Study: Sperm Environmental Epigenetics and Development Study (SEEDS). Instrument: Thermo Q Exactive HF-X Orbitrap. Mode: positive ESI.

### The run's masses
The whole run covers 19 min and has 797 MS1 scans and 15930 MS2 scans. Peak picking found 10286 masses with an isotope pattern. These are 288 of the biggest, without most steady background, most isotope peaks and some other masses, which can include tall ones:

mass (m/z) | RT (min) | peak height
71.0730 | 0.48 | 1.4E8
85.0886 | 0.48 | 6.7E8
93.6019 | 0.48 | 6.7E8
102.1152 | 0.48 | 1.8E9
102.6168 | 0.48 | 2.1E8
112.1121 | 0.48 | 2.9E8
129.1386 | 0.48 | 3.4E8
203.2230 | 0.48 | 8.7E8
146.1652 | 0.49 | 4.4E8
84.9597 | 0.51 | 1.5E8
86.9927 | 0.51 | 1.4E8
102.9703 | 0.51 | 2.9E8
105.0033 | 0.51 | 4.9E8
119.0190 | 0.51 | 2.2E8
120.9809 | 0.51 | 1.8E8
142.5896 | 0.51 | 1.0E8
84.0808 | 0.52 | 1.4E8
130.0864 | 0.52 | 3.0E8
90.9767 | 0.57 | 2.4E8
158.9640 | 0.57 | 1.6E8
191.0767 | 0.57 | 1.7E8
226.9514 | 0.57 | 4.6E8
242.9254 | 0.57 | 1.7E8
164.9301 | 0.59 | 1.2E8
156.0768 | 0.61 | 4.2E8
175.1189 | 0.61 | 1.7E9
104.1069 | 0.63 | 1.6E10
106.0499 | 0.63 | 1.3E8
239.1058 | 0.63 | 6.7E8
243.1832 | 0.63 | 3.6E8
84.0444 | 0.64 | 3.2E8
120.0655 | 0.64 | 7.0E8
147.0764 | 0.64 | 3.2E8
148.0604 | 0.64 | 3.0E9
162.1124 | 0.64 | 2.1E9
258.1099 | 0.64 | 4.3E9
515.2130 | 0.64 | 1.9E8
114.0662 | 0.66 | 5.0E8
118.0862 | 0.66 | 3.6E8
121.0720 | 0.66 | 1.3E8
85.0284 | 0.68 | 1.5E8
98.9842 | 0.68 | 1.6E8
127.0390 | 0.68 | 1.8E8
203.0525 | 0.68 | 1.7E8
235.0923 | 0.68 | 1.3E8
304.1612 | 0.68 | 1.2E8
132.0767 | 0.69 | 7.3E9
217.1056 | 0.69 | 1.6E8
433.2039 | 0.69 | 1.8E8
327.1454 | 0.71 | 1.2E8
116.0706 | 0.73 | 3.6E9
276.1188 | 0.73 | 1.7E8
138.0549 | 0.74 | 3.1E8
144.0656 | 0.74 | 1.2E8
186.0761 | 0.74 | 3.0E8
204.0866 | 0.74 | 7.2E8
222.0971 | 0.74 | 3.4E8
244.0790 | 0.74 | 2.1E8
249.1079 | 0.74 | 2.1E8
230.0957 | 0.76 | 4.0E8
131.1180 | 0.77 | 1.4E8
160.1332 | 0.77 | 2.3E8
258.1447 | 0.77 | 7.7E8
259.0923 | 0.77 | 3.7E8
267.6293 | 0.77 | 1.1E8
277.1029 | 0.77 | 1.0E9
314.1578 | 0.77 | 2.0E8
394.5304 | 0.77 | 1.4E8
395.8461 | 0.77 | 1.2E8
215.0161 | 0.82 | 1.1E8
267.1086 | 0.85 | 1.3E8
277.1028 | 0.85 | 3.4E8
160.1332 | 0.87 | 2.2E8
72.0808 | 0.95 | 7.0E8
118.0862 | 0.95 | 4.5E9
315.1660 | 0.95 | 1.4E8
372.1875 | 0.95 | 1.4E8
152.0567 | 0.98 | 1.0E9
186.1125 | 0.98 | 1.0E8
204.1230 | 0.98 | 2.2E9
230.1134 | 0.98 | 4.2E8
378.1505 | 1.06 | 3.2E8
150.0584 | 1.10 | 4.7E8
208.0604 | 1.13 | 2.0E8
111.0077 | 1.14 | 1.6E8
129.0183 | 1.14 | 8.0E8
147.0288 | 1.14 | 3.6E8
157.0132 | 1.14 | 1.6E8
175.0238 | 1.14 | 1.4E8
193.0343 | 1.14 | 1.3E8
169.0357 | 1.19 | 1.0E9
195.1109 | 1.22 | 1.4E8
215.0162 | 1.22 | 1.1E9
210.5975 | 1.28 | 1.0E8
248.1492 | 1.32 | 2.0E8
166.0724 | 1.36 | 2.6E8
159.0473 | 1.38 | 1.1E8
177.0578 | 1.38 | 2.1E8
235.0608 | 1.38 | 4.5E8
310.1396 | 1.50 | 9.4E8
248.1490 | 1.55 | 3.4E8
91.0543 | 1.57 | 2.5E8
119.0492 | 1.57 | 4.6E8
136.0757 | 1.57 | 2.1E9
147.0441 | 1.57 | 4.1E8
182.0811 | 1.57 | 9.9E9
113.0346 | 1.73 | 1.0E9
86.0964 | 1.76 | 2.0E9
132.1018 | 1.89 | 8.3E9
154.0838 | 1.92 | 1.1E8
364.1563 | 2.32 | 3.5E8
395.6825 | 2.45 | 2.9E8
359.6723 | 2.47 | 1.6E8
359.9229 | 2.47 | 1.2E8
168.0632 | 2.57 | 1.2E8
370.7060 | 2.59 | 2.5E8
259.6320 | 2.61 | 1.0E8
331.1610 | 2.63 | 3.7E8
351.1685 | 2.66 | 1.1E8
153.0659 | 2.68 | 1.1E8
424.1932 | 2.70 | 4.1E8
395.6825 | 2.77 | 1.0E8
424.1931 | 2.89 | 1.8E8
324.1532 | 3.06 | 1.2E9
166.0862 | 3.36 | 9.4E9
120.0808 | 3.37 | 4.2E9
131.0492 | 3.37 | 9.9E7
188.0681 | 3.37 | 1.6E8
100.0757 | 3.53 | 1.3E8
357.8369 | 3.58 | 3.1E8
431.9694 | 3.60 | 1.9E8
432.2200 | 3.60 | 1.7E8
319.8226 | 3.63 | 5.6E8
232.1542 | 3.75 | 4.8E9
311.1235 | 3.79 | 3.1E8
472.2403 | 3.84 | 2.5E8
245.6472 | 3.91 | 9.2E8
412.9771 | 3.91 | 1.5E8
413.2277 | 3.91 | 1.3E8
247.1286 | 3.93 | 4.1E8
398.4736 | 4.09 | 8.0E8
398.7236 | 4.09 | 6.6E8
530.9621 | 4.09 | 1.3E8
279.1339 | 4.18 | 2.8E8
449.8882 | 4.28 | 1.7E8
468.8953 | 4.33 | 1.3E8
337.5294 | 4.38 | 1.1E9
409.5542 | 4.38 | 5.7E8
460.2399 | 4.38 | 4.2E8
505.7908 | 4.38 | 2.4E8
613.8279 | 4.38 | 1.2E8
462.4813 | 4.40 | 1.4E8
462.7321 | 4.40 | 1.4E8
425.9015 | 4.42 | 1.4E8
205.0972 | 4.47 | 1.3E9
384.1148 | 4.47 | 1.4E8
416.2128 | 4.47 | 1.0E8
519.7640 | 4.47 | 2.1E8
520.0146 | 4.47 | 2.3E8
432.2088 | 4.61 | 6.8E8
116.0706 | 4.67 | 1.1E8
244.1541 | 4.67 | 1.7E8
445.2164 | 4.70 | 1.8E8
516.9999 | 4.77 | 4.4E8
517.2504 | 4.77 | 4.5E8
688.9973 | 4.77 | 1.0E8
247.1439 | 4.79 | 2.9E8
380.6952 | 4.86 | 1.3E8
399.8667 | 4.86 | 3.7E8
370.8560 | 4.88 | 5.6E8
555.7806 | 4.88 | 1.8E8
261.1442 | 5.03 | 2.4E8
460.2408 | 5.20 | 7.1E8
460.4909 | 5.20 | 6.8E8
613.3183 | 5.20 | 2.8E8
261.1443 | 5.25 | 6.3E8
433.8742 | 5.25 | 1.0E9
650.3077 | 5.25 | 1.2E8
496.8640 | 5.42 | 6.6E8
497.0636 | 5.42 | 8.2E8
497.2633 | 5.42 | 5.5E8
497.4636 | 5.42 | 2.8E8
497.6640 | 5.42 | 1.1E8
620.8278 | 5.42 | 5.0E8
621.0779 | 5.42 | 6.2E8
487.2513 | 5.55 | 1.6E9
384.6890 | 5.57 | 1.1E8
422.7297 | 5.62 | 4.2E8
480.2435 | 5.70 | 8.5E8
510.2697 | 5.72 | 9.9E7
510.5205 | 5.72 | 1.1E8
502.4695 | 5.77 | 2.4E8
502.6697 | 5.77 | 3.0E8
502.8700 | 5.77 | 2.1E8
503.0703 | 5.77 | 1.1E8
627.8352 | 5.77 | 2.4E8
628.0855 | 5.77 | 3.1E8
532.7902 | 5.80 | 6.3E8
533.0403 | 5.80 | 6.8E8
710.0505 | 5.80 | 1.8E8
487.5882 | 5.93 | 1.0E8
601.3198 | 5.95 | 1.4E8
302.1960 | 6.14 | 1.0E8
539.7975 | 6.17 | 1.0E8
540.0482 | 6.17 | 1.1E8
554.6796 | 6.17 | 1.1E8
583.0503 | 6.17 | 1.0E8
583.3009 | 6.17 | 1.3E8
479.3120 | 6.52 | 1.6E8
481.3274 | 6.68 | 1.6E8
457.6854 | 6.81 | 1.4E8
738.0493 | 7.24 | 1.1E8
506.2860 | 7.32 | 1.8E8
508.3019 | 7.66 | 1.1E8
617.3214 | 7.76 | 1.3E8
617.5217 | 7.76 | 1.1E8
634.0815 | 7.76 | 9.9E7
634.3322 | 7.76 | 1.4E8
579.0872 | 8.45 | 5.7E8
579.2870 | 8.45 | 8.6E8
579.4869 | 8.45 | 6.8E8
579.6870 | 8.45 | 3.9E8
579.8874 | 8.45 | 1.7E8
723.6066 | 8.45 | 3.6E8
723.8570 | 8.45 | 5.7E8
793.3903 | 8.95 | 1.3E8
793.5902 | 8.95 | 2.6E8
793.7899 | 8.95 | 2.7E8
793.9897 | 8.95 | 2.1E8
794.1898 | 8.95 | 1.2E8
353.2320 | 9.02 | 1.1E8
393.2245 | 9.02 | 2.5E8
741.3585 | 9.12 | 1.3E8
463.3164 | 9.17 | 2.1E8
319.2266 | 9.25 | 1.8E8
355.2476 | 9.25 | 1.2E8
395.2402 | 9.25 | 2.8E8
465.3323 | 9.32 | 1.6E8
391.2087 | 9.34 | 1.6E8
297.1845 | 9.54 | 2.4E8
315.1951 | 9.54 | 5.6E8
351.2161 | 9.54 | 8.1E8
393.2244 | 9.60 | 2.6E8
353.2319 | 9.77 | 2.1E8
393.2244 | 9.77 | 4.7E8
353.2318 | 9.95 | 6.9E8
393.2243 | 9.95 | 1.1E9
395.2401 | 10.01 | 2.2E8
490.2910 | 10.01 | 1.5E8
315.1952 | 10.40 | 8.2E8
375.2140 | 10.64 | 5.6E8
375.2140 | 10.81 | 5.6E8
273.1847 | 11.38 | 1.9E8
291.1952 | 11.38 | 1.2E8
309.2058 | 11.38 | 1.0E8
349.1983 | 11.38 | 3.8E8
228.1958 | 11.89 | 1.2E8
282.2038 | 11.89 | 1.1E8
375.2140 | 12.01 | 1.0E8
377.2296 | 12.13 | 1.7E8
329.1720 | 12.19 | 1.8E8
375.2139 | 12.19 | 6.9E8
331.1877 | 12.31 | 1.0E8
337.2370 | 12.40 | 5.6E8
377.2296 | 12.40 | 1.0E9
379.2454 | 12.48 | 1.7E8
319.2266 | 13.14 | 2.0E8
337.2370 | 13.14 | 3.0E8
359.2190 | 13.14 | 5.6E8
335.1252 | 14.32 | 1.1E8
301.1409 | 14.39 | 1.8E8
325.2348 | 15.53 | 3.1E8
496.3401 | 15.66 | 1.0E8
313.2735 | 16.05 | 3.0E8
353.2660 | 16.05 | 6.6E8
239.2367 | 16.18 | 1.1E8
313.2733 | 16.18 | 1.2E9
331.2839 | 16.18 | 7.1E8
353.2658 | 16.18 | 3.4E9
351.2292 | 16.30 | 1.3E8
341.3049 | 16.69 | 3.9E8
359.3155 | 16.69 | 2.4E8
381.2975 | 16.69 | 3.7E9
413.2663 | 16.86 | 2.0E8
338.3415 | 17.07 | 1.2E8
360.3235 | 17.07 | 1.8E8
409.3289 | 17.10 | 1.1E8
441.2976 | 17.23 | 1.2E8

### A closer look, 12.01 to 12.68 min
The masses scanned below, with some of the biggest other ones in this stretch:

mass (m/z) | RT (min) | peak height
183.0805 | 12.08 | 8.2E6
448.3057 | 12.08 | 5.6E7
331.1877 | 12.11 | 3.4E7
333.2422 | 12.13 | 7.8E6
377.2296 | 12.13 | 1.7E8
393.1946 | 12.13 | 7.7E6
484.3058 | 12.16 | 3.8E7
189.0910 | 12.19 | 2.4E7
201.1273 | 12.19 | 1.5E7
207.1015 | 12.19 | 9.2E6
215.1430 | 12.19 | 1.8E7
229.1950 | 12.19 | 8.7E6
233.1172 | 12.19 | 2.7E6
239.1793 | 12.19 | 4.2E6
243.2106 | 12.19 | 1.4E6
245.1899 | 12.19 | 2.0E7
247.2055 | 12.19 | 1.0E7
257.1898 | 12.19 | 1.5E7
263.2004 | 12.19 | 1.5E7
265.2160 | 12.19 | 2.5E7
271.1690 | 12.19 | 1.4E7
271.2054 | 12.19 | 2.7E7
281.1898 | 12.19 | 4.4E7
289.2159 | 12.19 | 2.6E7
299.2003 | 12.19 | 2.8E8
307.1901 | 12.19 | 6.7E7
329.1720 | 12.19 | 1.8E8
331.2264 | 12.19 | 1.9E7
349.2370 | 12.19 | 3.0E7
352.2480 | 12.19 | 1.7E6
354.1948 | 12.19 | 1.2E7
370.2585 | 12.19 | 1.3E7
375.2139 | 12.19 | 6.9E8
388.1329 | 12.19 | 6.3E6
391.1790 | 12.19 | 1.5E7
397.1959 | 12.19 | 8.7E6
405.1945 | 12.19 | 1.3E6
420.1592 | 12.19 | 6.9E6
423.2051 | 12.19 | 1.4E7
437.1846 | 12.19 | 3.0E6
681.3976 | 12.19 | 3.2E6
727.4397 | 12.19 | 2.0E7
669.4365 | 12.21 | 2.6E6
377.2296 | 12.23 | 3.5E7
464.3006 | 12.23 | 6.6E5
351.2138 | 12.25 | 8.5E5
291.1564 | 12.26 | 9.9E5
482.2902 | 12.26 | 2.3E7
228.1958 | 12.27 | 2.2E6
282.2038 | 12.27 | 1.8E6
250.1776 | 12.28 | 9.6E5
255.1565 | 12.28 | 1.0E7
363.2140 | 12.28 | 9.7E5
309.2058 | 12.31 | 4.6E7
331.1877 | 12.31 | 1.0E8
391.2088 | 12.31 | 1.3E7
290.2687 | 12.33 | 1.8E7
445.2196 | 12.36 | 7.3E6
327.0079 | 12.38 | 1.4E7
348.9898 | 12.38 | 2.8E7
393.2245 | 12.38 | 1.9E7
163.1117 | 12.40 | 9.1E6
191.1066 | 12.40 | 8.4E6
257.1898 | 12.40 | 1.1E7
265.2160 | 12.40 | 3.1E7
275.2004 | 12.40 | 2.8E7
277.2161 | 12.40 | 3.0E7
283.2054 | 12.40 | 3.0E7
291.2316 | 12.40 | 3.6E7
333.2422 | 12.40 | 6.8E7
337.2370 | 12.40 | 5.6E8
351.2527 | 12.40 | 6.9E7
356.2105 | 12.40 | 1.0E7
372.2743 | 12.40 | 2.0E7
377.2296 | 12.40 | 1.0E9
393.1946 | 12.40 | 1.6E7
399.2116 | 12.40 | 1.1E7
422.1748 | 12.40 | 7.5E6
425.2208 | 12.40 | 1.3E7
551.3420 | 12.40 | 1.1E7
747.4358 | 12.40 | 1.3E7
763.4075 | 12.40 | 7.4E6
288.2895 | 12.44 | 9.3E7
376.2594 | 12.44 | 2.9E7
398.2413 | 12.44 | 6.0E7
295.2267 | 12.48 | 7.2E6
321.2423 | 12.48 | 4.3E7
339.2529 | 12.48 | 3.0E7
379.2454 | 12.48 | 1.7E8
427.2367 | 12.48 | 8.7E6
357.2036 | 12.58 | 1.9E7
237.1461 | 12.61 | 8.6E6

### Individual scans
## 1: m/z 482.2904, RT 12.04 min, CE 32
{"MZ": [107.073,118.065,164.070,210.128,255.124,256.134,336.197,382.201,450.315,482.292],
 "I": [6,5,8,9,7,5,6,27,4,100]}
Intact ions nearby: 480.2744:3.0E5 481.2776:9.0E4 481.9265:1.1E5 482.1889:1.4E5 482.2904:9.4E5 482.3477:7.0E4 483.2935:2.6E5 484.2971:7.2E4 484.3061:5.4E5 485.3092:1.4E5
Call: Composition C29H40NO5+; not identified further.
Peak assignments: 482.292: C29H40NO5+ precursor; 382.201: C23H28NO4+; 336.197: C22H26NO2+; 256.134: C16H18NO2+; 210.128: C15H16N+; 164.070: C9H10NO2+; 118.065: C8H8N+; 107.073: C7H9N+•

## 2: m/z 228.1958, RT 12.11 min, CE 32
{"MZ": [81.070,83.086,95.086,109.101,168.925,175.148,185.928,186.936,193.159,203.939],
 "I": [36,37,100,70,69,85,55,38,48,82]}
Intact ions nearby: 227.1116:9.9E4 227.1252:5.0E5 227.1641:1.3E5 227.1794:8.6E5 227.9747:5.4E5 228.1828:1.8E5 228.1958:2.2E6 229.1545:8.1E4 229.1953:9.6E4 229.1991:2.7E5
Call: Composition C13H26NO2+; not identified further.
Peak assignments: 193.159: C13H21O+ (H2O + NH3 lost); 175.148: C13H19+ (2 H2O + NH3 lost); 109.101: C8H13+; 95.086: C7H11+; 83.086: C6H11+; 81.070: C6H9+

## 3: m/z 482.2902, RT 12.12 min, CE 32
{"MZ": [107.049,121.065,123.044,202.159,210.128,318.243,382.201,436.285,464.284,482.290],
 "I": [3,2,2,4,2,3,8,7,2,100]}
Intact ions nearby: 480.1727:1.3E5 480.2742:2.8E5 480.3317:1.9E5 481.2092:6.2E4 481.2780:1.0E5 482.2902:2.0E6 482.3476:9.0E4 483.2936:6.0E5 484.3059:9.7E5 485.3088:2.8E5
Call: Composition C29H40NO5+; not identified further.
Peak assignments: 482.290: C29H40NO5+ precursor; 436.285: C28H38NO3+ (CH2O2 lost); 382.201: C23H28NO4+; 318.243: C20H32NO2+; 210.128: C15H16N+; 202.159: C14H20N+; 123.044: C7H7O2+; 121.065: C8H9O+; 107.049: C7H7O+

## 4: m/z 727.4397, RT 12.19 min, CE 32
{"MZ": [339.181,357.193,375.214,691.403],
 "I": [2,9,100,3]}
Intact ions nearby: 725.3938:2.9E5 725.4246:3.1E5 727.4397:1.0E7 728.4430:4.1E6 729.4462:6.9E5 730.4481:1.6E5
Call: Best ion formula, uncertain: C40H64NaO10+. This scan alone may not settle the call.
Peak assignments: 375.214: C20H32NaO5+

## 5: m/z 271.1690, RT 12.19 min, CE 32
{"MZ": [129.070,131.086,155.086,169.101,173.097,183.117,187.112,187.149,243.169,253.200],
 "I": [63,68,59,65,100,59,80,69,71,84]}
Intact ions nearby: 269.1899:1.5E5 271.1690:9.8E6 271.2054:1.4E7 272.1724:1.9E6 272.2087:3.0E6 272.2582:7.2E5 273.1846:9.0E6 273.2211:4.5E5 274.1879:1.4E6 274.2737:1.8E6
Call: Best ion formula, uncertain: C18H23O2+. The spectrum may be mixed.
Peak assignments: 187.149: C14H19+ (C4H4O2 lost); 187.112: C13H15O+ (C5H8O lost); 183.117: C14H15+ (C4H8O2 lost); 173.097: C12H13O+ (C6H10O lost); 169.101: C13H13+; 155.086: C12H11+; 131.086: C10H11+; 129.070: C10H9+

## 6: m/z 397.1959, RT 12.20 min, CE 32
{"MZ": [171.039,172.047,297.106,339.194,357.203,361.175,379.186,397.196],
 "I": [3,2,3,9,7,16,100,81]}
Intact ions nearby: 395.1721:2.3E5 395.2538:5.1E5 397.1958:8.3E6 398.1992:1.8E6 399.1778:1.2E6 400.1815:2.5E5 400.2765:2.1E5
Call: Precursor loses H2O to 379.186, 2 H2O to 361.175.

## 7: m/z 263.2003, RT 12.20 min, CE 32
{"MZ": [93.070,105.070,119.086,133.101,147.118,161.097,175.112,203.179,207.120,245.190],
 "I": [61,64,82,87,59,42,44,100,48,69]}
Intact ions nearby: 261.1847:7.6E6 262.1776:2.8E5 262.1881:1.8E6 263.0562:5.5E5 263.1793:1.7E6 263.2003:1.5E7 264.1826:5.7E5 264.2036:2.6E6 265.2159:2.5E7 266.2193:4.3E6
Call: Precursor loses H2O to 245.190, C2H4O2 to 203.179. Formula candidates: C17H27O2+, score 0.94. Under C17H27O2+: assigned ions: 245.190 C17H25O+, 203.179 C15H23+, 175.112 C12H15O+, 161.097 C11H13O+, 147.118 C11H15+, 133.101 C10H13+, 119.086 C9H11+, 105.070 C8H9+, 93.070 C7H9+.

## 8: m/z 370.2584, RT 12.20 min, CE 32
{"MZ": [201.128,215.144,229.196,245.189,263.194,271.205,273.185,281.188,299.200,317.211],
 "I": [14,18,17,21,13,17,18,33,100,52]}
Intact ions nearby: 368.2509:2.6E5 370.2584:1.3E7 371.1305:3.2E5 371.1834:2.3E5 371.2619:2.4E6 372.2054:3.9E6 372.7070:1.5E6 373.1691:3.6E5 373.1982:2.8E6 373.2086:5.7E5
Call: Likely Prostaglandin E2, CCCCCC(O)C=CC1C(O)CC(=O)C1CC=CCCCC(=O)O or a close isomer (C20H32O5, [M+NH4]+). Likely class: Fatty Acyls.
Peak assignments: 317.211: C20H29O3+ (2 H2O + NH3 lost); 299.200: C20H27O2+; 273.185: C18H25O2+; 271.205: C19H27O+; 229.196: C17H25+; 201.128: C14H17O+
Possible structures for C20H32O5 [M+NH4]+ (probability): Prostaglandin E2, CCCCCC(O)C=CC1C(O)CC(=O)C1CC=CCCCC(=O)O 49%; CCCCCC=CCC1C(=O)CC(O)C1C=CC(O)CCCC(=O)O 9%; none of these 42%

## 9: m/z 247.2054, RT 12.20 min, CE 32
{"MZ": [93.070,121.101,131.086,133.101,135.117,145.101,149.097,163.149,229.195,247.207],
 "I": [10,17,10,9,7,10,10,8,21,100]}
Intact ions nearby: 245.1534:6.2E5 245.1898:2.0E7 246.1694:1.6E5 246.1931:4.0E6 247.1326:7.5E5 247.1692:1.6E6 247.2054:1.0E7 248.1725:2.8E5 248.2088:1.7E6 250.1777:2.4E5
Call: Precursor loses H2O to 229.195. Fragments with one fitting formula: 145.101 C11H13+, 135.117 C10H15+, 133.101 C10H13+, 131.086 C10H11+, 121.101 C9H13+, 93.070 C7H9+.

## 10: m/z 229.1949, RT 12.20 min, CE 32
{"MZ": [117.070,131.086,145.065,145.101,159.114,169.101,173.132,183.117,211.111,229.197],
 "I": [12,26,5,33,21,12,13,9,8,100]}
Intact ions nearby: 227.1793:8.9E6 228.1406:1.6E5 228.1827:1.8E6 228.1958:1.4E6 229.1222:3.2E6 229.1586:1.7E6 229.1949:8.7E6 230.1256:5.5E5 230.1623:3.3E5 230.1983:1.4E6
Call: Elutes with scan 8, which has this ion among its fragments, so it may be a piece broken off in the ion source. Going by this scan only: Precursor loses C4H8 to 173.132. Fragments with one fitting formula: 145.101 C11H13+, 131.086 C10H11+, 117.070 C9H9+.

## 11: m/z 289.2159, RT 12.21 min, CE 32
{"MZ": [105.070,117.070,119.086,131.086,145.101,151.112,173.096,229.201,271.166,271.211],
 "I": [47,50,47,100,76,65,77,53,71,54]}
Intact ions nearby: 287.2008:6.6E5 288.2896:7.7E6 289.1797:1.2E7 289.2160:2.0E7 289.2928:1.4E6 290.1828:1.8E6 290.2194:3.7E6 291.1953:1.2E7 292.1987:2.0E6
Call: Formula candidates: C19H29O2+, score 0.51. Under C19H29O2+: assigned ions: 173.096 C12H13O+, 151.112 C10H15O+, 145.101 C11H13+, 131.086 C10H11+, 119.086 C9H11+, 117.070 C9H9+, 105.070 C8H9+.

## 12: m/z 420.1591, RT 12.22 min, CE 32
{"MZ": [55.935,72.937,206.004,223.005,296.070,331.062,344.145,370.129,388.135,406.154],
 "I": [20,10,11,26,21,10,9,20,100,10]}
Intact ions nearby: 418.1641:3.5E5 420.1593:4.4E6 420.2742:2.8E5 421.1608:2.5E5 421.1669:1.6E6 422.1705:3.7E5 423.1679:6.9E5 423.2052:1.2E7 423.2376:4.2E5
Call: Likely iron adduct ion: FeC18H35NO4Cl+.

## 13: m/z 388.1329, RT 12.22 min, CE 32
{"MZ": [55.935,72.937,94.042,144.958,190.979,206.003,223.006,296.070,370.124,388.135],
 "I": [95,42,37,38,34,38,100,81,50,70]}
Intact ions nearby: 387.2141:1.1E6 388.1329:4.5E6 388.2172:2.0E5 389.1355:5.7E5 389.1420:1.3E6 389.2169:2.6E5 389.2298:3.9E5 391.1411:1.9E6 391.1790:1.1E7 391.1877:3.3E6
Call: Likely iron adduct ion: FeC17H31NO3Cl+.

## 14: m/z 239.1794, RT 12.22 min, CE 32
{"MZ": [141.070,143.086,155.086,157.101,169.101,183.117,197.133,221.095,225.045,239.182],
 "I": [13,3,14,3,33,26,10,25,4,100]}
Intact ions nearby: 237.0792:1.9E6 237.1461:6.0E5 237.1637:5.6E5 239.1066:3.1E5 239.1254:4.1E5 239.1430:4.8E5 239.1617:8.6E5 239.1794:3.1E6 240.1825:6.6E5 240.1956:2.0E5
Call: Precursor loses C3H6 to 197.133, C4H8 to 183.117. Fragments with one fitting formula: 169.101 C13H13+, 157.101 C12H13+, 155.086 C12H11+, 141.070 C11H9+.

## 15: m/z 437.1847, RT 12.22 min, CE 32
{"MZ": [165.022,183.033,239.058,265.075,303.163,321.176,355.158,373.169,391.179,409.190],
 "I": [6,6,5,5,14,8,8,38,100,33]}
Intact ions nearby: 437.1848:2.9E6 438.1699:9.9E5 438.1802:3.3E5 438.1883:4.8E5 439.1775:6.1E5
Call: Precursor loses CO to 409.190, CH2O2 to 391.179, CH2O2 + H2O to 373.169. Formula candidates: C20H29N4O5S+, score 0.36.

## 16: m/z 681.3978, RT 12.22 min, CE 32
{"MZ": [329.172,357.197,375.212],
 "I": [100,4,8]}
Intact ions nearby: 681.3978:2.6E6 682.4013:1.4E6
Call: Best ion formula, uncertain: C38H58NaO9+.
Peak assignments: 329.172: C18H26NaO4+

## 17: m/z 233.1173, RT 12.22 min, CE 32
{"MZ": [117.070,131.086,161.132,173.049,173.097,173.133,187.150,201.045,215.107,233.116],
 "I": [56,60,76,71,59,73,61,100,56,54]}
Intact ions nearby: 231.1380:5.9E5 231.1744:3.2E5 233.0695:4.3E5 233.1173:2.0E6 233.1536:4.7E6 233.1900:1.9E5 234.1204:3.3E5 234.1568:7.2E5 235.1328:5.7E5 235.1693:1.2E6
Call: Composition C14H17O3+; not identified further. The spectrum may be mixed.
Peak assignments: 233.116: C14H17O3+ precursor; 215.107: C14H15O2+ (H2O lost); 173.097: C12H13O+ (C2H4O2 lost); 161.132: C12H17+ (C2O3 lost); 131.086: C10H11+; 117.070: C9H9+

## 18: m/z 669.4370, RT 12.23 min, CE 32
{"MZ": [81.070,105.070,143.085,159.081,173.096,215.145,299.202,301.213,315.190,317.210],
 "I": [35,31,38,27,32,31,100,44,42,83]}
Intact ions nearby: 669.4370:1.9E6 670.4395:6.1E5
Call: Best ion formula, uncertain: C40H61O8+.
Peak assignments: 317.210: C20H29O3+; 173.096: C12H13O+; 159.081: C11H11O+; 143.085: C11H11+; 105.070: C8H9+; 81.070: C6H9+

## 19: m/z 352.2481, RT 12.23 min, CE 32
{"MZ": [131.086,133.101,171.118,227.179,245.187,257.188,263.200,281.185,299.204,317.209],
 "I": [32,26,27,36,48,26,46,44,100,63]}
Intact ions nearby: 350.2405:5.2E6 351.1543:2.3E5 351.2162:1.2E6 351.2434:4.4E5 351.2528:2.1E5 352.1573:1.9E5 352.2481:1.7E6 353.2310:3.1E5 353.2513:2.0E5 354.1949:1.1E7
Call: Best ion formula, uncertain: C20H34NO4+.

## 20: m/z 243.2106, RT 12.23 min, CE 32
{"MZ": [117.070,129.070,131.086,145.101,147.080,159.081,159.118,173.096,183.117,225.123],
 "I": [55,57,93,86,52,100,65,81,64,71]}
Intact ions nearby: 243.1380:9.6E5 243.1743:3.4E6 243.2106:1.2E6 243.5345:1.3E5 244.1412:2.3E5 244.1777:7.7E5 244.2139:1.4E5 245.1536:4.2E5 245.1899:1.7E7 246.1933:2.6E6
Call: Best ion formula, uncertain: C18H27+. Possibly formed in the source. The spectrum may be mixed.

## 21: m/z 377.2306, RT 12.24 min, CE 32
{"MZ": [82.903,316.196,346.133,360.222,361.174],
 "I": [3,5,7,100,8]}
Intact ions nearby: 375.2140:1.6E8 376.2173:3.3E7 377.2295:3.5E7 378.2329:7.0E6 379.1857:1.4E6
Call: Composition C20H34NaO5+; not identified further. This scan alone may not settle the call. Some main peaks are unassigned, so the spectrum may be mixed.

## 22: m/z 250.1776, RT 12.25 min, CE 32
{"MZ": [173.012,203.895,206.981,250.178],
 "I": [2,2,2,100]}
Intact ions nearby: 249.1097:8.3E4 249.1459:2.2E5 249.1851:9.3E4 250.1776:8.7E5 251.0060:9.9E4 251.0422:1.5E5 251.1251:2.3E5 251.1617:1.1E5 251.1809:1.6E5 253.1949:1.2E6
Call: Composition C13H25NNaO2+; not identified further. This ion alone may not settle the call.

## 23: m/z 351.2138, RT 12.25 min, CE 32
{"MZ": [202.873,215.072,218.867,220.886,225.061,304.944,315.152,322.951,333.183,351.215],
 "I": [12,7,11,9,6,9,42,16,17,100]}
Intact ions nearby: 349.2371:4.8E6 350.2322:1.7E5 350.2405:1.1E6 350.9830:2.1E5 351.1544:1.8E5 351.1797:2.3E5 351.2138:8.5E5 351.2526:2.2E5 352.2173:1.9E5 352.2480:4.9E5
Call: No confident match or formula. The spectrum may be mixed.

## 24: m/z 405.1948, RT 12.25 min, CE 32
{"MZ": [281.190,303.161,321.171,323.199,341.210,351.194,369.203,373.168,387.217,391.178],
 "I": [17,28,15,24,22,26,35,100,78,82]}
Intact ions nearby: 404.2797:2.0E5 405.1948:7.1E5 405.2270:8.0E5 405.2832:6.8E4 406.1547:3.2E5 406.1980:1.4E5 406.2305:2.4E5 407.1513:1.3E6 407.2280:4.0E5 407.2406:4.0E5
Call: Precursor loses CH4O to 373.168. The spectrum may be mixed.

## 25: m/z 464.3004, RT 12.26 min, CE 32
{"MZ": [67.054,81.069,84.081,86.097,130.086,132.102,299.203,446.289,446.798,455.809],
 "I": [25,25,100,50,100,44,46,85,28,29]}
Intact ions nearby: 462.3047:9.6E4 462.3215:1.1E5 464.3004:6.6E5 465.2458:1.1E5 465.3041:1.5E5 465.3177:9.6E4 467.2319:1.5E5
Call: Best ion formula, uncertain: C26H42NO6+.
Peak assignments: 446.289: C26H40NO5+ (H2O lost); 132.102: C6H14NO2+; 130.086: C6H12NO2+; 86.097: C5H12N+; 84.081: C5H10N+; 81.069: C6H9+; 67.054: C5H7+

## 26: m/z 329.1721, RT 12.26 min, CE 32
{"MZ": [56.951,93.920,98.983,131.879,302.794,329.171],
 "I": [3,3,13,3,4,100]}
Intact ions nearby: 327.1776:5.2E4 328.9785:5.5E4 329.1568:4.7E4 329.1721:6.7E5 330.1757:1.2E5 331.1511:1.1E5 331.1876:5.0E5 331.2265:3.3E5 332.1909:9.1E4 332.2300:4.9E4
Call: Composition C18H26NaO4+; not identified further. This ion alone may not settle the call.

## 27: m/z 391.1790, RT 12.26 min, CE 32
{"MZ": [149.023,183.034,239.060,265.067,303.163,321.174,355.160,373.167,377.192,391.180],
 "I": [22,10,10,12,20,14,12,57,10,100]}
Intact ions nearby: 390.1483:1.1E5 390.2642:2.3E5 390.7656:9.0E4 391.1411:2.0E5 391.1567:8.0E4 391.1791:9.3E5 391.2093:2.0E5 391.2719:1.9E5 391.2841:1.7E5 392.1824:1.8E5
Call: Reads as metal adduct ion. The spectrum may be mixed.

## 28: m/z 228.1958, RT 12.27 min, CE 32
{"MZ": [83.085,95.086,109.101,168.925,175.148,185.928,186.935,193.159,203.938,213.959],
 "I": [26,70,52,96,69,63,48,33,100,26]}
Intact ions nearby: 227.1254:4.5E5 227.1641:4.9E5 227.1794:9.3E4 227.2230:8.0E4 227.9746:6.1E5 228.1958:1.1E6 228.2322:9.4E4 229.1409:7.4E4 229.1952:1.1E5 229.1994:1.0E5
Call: Composition C13H26NO2+; not identified further.

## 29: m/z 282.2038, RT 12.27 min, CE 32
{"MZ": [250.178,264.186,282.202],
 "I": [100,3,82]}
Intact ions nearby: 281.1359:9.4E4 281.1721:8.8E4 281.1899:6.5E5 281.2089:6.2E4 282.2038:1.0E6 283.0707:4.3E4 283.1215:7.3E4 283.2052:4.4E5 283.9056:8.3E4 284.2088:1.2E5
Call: Precursor loses CH4O to 250.178.

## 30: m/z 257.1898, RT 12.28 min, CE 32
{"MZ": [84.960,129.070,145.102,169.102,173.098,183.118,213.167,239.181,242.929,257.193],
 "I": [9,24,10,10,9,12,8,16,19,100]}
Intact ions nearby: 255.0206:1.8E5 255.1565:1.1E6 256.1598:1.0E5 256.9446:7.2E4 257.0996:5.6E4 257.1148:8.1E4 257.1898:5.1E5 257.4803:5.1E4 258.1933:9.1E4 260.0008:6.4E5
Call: Fragments with one fitting formula: 169.102 C13H13+, 145.102 C11H13+, 129.070 C10H9+.

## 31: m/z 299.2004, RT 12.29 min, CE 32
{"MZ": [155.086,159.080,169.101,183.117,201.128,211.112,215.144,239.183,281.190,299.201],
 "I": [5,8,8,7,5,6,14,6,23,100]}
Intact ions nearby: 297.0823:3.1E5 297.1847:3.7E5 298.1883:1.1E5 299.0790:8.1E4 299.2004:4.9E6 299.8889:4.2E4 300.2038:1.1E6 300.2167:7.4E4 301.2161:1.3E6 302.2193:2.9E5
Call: Tentatively 15-deoxy-PGJ2, CCCCCC=CC=C1C(=O)C=CC1CC=CCCCC(=O)O (C20H28O3, [M+H-H2O]+).
Peak assignments: 299.201: C20H27O2+ precursor; 281.190: C20H25O+ (H2O lost); 215.144: C15H19O+ (C5H8O lost); 211.112: C15H15O+ (C5H12O lost); 201.128: C14H17O+ (C6H10O lost); 183.117: C14H15+; 169.101: C13H13+; 159.080: C11H11O+; 155.086: C12H11+
Possible structures (probability): 15-deoxy-PGJ2, CCCCCC=CC=C1C(=O)C=CC1CC=CCCCC(=O)O as [M+H-H2O]+ 57%; Prostaglandin J2, CCCCCC(O)C=CC1C(=O)C=CC1CC=CCCCC(=O)O as [M+H-2H2O]+ 17%; CCCCCC=CC=C1C(=O)CC(O)C1CC=CCCCC(=O)O as [M+H-2H2O]+ 7%; 15-deoxy-Delta(12,14)-prostaglandin A2, CCCCCC=CC=C1C=CC(=O)C1CC=CCCCC(=O)O as [M+H-H2O]+ 5%; none of these 14%

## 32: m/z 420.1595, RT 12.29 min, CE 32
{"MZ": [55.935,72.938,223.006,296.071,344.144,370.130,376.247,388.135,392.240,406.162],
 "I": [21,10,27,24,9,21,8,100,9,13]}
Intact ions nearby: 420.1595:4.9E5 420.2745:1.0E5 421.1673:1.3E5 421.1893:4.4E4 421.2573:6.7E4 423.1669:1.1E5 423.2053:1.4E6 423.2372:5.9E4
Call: Likely iron adduct ion: FeC18H35NO4Cl+.

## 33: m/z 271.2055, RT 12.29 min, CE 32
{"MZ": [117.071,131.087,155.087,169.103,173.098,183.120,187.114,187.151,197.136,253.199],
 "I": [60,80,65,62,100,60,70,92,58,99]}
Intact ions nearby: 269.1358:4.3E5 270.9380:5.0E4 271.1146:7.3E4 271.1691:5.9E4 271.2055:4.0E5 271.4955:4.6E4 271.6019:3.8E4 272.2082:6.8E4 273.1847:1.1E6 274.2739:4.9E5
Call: Unknown.

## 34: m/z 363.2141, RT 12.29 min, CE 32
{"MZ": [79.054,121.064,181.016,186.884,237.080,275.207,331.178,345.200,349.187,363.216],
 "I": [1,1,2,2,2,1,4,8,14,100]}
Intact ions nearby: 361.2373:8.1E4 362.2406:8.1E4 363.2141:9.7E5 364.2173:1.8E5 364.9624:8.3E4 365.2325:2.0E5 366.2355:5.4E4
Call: Best ion formula, uncertain: C19H32NaO5+. This ion alone may not settle the call.

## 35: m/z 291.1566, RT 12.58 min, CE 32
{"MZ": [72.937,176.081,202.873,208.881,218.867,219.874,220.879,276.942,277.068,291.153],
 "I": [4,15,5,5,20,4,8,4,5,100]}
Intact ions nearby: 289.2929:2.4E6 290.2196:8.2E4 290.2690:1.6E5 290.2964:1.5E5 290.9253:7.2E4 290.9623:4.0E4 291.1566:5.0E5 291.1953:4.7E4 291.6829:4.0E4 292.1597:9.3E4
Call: Reads as inorganic or metal-containing ion.

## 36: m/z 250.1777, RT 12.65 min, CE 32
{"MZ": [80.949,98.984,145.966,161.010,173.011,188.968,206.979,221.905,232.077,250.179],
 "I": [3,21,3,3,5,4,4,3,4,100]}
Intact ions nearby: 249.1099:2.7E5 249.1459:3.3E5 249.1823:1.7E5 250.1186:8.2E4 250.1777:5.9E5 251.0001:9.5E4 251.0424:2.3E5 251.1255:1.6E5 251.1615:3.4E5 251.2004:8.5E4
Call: Composition C13H25NNaO2+; not identified further. This ion alone may not settle the call.

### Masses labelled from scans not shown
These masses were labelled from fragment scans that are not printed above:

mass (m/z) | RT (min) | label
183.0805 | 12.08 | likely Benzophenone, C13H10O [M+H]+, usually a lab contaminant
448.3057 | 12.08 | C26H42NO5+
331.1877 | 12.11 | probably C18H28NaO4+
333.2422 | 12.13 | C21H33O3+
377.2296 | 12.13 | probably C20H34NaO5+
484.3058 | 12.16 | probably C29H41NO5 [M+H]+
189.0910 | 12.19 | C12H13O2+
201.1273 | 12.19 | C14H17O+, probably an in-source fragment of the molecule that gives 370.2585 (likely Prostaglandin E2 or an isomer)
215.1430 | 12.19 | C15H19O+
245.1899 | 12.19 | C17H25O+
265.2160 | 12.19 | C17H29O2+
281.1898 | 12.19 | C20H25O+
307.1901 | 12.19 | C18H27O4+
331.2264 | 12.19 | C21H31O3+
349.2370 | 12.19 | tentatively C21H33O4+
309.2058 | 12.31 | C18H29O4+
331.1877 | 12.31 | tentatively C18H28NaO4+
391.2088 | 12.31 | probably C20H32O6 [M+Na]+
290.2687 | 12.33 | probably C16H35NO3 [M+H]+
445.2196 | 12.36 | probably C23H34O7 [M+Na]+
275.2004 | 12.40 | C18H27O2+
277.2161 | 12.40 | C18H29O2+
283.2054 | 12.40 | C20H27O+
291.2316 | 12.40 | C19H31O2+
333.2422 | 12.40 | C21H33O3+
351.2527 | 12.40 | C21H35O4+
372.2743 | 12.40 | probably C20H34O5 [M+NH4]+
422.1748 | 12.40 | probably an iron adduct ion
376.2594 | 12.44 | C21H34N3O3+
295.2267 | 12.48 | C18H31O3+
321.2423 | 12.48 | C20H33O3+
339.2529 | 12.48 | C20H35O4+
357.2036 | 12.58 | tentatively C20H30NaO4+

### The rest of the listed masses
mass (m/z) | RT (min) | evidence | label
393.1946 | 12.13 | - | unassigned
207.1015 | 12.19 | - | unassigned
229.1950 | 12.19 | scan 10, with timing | probably an in-source fragment of the molecule that gives 370.2585 (likely Prostaglandin E2 or an isomer)
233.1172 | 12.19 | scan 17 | C14H17O3+ (the spectrum may be mixed)
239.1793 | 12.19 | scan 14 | unassigned
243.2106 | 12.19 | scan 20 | tentatively C18H27+ (the spectrum may be mixed)
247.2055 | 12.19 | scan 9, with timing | probably [M+H-H2O]+ of the molecule that gives 265.2160 (C17H28O2)
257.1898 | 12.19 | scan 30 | unassigned
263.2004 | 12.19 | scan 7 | unassigned
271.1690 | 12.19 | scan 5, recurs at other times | tentatively C18H23O2+ (the spectrum may be mixed) (perhaps background, or a peak's tail)
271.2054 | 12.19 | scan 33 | unassigned
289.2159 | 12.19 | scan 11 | unassigned
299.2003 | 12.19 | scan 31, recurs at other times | tentatively 15-deoxy-PGJ2, C20H28O3 [M+H-H2O]+ (perhaps background, or a peak's tail)
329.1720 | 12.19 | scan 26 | probably C18H26NaO4+
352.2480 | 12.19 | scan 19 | tentatively C20H34NO4+
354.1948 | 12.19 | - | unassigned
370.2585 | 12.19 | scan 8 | likely Prostaglandin E2 or an isomer, C20H32O5 [M+NH4]+
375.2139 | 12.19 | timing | probably [M+Na]+ of the molecule that gives 370.2585 (likely Prostaglandin E2 or an isomer)
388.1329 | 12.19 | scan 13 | probably an iron adduct ion
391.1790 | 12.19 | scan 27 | probably a metal adduct ion
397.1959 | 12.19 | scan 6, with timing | probably [M+2Na-H]+ of the molecule that gives 370.2585 (likely Prostaglandin E2 or an isomer)
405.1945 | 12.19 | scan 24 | unassigned
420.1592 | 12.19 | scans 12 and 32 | probably an iron adduct ion
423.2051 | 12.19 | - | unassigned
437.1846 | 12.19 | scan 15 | unassigned
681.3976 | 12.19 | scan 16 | tentatively C38H58NaO9+
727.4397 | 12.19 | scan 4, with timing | probably [2M+Na]+ of the molecule that gives 370.2585 (likely Prostaglandin E2 or an isomer)
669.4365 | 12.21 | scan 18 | tentatively C40H61O8+
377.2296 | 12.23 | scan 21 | probably C20H34NaO5+ (the spectrum may be mixed)
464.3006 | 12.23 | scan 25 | tentatively C26H42NO6+
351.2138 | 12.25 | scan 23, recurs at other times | unassigned (perhaps background, or a peak's tail)
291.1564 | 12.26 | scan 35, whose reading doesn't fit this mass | unassigned
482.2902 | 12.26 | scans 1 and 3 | C29H40NO5+
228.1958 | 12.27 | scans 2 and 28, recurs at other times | C13H26NO2+ (perhaps background, or a peak's tail)
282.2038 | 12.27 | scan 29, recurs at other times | unassigned (perhaps background, or a peak's tail)
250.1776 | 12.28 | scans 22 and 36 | probably C13H25NNaO2+
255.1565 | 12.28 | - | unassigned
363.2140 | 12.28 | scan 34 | tentatively C19H32NaO5+
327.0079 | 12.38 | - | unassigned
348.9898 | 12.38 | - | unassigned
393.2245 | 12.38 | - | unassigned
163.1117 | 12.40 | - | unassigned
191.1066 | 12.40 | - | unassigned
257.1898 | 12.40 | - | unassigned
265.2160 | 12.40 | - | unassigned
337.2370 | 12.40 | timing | probably [M+H-H2O]+ of the molecule that gives 372.2743 (C20H34O5)
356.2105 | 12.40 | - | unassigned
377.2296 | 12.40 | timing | probably [M+Na]+ of the molecule that gives 372.2743 (C20H34O5)
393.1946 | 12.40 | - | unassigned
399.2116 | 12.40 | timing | probably [M+2Na-H]+ of the molecule that gives 372.2743 (C20H34O5)
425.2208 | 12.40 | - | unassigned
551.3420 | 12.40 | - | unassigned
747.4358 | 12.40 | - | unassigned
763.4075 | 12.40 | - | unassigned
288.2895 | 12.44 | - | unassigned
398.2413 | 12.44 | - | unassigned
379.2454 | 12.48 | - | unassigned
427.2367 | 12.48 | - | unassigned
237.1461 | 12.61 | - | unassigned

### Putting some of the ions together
- At 12.19 min, 6 masses probably come from one molecule, likely Prostaglandin E2 or an isomer (C20H32O5): 370.2585 [M+NH4]+, 375.2139 [M+Na]+, 397.1959 [M+2Na-H]+, 727.4397 [2M+Na]+, 201.1273 fragment and 229.1950 fragment.
- At 12.19 min, 2 masses probably come from one molecule, C17H28O2: 265.2160 [M+H]+ and 247.2055 [M+H-H2O]+.
- At 12.40 min, 4 masses probably come from one molecule, C20H34O5: 372.2743 [M+NH4]+, 377.2296 [M+Na]+, 337.2370 [M+H-H2O]+ and 399.2116 [M+2Na-H]+.